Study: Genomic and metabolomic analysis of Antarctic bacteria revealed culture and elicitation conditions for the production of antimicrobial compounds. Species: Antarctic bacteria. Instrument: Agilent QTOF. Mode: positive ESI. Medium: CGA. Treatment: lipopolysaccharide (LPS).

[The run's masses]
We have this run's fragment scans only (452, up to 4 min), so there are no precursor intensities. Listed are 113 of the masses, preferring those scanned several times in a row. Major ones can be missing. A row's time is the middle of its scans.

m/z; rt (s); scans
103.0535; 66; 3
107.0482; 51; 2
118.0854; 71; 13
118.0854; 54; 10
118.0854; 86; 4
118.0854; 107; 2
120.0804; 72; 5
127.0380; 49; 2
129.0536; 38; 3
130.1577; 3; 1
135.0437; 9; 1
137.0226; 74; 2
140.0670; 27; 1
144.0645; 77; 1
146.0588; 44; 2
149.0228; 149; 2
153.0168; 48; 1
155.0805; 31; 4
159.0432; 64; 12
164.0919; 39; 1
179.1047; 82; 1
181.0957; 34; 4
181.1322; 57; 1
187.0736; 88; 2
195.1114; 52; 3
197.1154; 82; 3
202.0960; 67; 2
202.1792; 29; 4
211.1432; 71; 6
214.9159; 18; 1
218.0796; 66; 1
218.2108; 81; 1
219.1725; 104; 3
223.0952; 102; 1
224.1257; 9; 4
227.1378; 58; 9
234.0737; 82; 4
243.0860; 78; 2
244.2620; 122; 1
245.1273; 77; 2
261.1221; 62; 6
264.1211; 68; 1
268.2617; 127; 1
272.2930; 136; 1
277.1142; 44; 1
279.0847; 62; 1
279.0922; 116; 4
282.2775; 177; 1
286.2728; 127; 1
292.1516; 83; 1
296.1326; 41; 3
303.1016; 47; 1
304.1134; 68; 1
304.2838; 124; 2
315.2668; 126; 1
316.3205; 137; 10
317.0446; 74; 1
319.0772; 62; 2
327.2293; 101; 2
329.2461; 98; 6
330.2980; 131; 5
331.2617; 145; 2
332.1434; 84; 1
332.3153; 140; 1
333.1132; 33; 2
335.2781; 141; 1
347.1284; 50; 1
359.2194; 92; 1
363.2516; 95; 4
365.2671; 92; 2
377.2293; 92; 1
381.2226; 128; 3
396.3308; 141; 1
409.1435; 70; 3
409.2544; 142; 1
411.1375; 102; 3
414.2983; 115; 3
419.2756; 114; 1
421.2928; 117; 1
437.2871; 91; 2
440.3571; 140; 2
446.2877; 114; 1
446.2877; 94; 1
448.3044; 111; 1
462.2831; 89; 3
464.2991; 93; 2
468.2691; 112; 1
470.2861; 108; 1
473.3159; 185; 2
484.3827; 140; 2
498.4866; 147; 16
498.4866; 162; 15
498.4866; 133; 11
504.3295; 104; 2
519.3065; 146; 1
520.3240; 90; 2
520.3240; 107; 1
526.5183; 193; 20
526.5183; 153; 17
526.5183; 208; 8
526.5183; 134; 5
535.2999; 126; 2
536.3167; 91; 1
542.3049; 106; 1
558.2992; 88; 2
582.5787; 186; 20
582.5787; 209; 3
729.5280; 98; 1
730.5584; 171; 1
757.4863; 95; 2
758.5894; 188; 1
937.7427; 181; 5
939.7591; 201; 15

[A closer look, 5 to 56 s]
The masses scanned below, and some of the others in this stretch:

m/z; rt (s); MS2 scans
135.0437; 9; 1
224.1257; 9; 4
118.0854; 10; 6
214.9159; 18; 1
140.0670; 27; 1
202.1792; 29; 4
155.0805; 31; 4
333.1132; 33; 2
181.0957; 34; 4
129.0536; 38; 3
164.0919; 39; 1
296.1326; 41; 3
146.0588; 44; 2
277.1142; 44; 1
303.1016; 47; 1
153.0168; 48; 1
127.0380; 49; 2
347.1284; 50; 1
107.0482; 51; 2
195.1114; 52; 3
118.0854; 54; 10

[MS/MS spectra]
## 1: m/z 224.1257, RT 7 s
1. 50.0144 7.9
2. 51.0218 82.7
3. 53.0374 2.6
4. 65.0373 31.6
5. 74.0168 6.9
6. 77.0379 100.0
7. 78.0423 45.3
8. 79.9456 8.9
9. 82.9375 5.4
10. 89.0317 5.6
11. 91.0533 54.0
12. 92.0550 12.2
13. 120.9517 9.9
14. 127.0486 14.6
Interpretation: Tentative composition C12H18NO3+. A better scan would help confirm this.
Peaks:
  91.0533 C7H7+
  77.0379 C6H5+
  65.0373 C5H5+
  51.0218 C4H3+

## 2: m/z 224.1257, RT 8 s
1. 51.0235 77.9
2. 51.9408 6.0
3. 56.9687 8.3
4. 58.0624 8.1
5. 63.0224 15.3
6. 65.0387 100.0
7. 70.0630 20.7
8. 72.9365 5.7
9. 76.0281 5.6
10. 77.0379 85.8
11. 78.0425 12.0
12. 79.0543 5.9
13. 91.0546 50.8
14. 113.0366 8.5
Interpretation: Tentative composition C12H18NO3+. A better scan would help confirm this.
Peaks:
  113.0366 C9H5+
  91.0546 C7H7+
  79.0543 C6H7+
  77.0379 C6H5+
  65.0387 C5H5+
  63.0224 C5H3+
  51.0235 C4H3+

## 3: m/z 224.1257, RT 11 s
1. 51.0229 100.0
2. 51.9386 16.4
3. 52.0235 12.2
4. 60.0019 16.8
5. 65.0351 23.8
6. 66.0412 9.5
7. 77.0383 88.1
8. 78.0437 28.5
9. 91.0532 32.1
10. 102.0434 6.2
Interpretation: Composition C12H18NO3+; not identified further. A better scan would help confirm this.
Peaks:
  91.0532 C7H7+
  77.0383 C6H5+
  51.0229 C4H3+

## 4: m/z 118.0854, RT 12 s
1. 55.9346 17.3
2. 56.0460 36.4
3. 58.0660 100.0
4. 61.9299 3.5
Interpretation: Composition C5H12NO2+; not identified further. A better scan would help confirm this.
Peaks:
  58.0660 C3H8N+ (C2H4O2 lost)

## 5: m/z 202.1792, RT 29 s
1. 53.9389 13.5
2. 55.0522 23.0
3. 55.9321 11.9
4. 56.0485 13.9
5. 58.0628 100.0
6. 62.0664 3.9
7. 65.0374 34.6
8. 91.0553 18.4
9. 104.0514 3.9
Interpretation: Tentative composition C11H24NO2+. Much of the strong signal is not assigned to this ion.

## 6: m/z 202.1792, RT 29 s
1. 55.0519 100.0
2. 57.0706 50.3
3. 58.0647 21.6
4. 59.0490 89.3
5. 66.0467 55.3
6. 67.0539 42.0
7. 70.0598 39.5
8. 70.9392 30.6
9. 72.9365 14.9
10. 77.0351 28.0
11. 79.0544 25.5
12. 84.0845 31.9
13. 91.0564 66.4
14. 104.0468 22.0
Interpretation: Tentative composition C11H24NO2+. Much of the strong signal is not assigned to this ion.

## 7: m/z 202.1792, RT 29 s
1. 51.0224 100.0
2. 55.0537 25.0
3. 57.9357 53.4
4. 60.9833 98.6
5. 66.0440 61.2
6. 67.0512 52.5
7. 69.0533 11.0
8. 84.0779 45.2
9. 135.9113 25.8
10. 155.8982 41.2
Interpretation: Tentative composition C11H24NO2+. Much of the strong signal is not assigned to this ion.

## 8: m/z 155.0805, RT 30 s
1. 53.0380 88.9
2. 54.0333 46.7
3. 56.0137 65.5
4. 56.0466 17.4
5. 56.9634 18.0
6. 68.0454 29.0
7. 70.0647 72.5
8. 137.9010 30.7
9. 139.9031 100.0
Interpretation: Likely formula C7H10N2O2 ([M+H]+, ion C7H11N2O2+).
Peaks:
  70.0647 C4H8N+ (C3H3NO2 lost)
  56.0137 C2H2NO+ (C5H9NO lost)
  54.0333 C3H4N+
  53.0380 C4H5+

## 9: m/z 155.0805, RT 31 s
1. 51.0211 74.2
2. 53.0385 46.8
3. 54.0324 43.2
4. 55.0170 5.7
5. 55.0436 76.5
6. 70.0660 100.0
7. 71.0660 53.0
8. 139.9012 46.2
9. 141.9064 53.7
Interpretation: Likely formula C7H10N2O2 ([M+H]+, ion C7H11N2O2+).
Peaks:
  70.0660 C4H8N+ (C3H3NO2 lost)
  55.0170 C3H3O+
  54.0324 C3H4N+
  53.0385 C4H5+
  51.0211 C4H3+

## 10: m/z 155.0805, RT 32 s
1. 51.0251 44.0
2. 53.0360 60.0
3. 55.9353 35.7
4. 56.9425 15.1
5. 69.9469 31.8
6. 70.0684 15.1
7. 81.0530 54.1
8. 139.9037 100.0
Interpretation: Composition C7H11N2O2+; not identified further. A better scan would help confirm this. Much of the strong signal is not assigned to this ion.

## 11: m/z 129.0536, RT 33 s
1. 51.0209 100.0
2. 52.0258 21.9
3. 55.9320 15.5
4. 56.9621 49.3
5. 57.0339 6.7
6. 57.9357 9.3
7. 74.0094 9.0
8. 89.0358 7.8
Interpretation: Tentative composition C6H9O3+. A better scan would help confirm this. Much of the strong signal is not assigned to this ion.

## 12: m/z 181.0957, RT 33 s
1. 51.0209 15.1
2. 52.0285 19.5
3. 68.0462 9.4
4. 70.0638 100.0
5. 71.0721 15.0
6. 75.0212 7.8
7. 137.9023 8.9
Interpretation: Composition C9H13N2O2+; not identified further.
Peaks:
  70.0638 C4H8N+

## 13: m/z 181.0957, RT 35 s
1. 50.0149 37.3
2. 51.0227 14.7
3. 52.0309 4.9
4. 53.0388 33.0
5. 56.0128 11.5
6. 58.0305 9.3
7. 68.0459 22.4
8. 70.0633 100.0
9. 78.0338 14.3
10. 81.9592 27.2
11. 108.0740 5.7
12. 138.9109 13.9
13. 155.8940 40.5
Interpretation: Composition C9H13N2O2+; not identified further. A better scan would help confirm this.
Peaks:
  78.0338 C5H4N+
  70.0633 C4H8N+
  56.0128 C2H2NO+
  53.0388 C4H5+
  51.0227 C4H3+

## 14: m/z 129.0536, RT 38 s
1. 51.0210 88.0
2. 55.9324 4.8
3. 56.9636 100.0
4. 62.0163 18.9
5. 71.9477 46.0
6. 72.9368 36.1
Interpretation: Tentative composition C6H9O3+. A better scan would help confirm this. Much of the strong signal is not assigned to this ion.

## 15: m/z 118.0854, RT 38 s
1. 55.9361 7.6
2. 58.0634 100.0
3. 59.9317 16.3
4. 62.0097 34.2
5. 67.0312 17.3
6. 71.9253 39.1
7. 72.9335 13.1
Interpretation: Tentative composition C5H12NO2+. A better scan would help confirm this. Much of the strong signal is not assigned to this ion.

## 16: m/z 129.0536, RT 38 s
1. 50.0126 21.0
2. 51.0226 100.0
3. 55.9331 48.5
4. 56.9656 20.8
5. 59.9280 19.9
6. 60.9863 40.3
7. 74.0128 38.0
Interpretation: Tentative composition C6H9O3+. Much of the strong signal is not assigned to this ion.

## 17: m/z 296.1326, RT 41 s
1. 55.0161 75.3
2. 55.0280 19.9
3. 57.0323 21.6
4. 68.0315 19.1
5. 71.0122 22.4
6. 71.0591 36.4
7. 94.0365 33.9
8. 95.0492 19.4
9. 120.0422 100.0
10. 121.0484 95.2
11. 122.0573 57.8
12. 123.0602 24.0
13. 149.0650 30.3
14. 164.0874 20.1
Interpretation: [M+H]+ of C12H17N5O4, probably N6,N6-Dimethyladenosine, CN(C)c1ncnc2c1ncn2C1OC(CO)C(O)C1O. A better scan would help confirm this.
Structure candidates for C12H17N5O4 [M+H]+, most likely first:
  0.72 N6,N6-Dimethyladenosine, CN(C)c1ncnc2c1ncn2C1OC(CO)C(O)C1O
  0.04 CN(C)c1ncnc2c1cnn2C1OC(CO)C(O)C1O
  0.24 something else
Peaks:
  121.0484 C4H9O4+
  95.0492 C6H7O+
  71.0591 C3H7N2+
  71.0122 C3H3O2+
  57.0323 C3H5O+
  55.0280 C2H3N2+

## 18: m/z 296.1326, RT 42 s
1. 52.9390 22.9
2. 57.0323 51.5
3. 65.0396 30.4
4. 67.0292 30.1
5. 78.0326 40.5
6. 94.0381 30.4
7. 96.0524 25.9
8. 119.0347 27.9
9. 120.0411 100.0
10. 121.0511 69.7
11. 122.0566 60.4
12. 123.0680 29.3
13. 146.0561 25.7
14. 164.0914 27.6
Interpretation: [M+H]+ of C12H17N5O4; best candidate, uncertain: N6,N6-Dimethyladenosine, CN(C)c1ncnc2c1ncn2C1OC(CO)C(O)C1O. Likely class: Purine nucleosides.
Structure candidates for C12H17N5O4 [M+H]+, most likely first:
  0.62 N6,N6-Dimethyladenosine, CN(C)c1ncnc2c1ncn2C1OC(CO)C(O)C1O
  0.04 N(6),2'-O-dimethyladenosine, CNc1ncnc2c1ncn2C1OC(CO)C(O)C1OC
  0.34 something else
Peaks:
  146.0561 C4H8N3O3+
  121.0511 C5H5N4+
  94.0381 C4H4N3+
  78.0326 C5H4N+
  67.0292 C3H3N2+
  65.0396 C5H5+
  57.0323 C3H5O+

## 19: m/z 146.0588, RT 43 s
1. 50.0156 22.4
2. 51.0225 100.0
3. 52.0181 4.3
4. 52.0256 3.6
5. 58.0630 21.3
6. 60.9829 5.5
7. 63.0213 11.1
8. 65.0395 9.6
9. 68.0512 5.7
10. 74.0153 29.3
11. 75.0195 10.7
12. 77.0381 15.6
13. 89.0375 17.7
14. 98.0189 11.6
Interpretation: Composition C9H8NO+; not identified further.
Peaks:
  89.0375 C7H5+ (C2H3NO lost)
  77.0381 C6H5+ (C3H3NO lost)
  65.0395 C5H5+ (C4H3NO lost)
  63.0213 C5H3+ (C4H5NO lost)
  51.0225 C4H3+ (C5H5NO lost)

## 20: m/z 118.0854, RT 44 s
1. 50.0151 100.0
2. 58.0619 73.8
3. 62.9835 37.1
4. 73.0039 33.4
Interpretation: Tentative composition C5H12NO2+. Much of the strong signal is not assigned to this ion.

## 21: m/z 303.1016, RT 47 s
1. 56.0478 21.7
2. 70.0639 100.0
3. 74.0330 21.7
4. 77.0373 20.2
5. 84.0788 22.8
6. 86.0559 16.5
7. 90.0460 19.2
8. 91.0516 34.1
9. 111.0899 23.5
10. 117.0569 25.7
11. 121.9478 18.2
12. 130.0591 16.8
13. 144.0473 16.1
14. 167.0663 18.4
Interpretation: Low-mass fragments fit 70.0639 C4H8N+, 56.0478 C3H6N+. Possible markers: 70.0639 (proline immonium).

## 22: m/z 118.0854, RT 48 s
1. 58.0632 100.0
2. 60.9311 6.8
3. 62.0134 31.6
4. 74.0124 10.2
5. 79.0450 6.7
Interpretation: Composition C5H12NO2+; not identified further. A better scan would help confirm this. Much of the strong signal is not assigned to this ion.

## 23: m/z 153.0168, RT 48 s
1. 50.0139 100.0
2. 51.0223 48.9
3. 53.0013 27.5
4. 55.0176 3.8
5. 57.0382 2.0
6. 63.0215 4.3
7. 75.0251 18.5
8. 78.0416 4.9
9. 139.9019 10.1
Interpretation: Likely formula C7H4O4 ([M+H]+, ion C7H5O4+).
Peaks:
  63.0215 C5H3+ (C2H2O4 lost)
  53.0013 C3HO+
  51.0223 C4H3+

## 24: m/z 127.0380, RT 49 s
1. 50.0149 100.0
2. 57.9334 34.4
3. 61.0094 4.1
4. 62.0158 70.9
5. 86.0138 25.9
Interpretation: Tentative composition C6H7O3+. A better scan would help confirm this.

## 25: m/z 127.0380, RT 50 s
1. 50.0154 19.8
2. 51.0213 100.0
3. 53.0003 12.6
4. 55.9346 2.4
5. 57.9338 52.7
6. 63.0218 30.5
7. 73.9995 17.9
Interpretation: Composition C6H7O3+; not identified further.
Peaks:
  63.0218 C5H3+ (CH2O2 + H2O lost)
  51.0213 C4H3+ (C2H4O3 lost)

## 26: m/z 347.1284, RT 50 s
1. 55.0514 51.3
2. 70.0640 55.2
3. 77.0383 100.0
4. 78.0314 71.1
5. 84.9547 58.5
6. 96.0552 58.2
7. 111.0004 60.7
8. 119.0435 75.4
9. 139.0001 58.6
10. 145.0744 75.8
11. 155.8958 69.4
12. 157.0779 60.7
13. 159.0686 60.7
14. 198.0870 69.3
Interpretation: Low-mass fragments fit 70.0640 C4H8N+. Possible markers: 70.0640 (proline immonium).

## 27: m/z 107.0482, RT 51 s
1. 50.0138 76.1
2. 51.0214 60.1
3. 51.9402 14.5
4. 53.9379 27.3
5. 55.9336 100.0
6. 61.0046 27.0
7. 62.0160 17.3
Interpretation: Composition C7H7O+; not identified further. A better scan would help confirm this. Much of the strong signal is not assigned to this ion.

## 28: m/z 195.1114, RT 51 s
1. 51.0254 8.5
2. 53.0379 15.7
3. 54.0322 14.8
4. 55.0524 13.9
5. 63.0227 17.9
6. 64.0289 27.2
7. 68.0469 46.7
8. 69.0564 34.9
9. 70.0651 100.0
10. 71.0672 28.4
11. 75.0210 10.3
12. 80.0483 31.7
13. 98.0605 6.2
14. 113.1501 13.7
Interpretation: Composition C10H15N2O2+; not identified further.
Peaks:
  98.0605 C5H8NO+ (C5H7NO lost)
  80.0483 C5H6N+
  70.0651 C4H8N+
  63.0227 C5H3+
  54.0322 C3H4N+
  53.0379 C4H5+

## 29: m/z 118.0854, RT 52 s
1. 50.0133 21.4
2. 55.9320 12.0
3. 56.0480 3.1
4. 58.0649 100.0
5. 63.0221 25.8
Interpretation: Composition C5H12NO2+; not identified further.
Peaks:
  58.0649 C3H8N+ (C2H4O2 lost)

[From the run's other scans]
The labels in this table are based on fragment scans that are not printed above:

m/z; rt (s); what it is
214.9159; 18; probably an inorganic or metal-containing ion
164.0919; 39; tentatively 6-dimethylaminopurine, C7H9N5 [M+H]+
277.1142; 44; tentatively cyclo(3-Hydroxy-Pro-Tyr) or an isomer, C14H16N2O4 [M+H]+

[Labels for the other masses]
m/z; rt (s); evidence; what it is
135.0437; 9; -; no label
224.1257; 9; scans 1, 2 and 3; tentatively C12H18NO3+
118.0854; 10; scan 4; probably C5H12NO2+
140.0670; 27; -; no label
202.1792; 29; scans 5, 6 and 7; tentatively C11H24NO2+ (the spectrum may be mixed)
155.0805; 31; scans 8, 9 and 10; probably C7H10N2O2 [M+H]+
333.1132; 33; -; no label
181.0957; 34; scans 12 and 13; C9H13N2O2+
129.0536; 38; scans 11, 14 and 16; tentatively C6H9O3+ (the spectrum may be mixed)
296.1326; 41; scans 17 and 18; likely N6,N6-Dimethyladenosine, C12H17N5O4 [M+H]+
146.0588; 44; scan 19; C9H8NO+
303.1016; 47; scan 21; no label
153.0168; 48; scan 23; probably C7H4O4 [M+H]+
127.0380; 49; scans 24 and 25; tentatively C6H7O3+
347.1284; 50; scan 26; no label
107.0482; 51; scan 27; probably C7H7O+ (the spectrum may be mixed)
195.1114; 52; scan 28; C10H15N2O2+
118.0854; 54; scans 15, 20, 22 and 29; tentatively C5H12NO2+ (the spectrum may be mixed)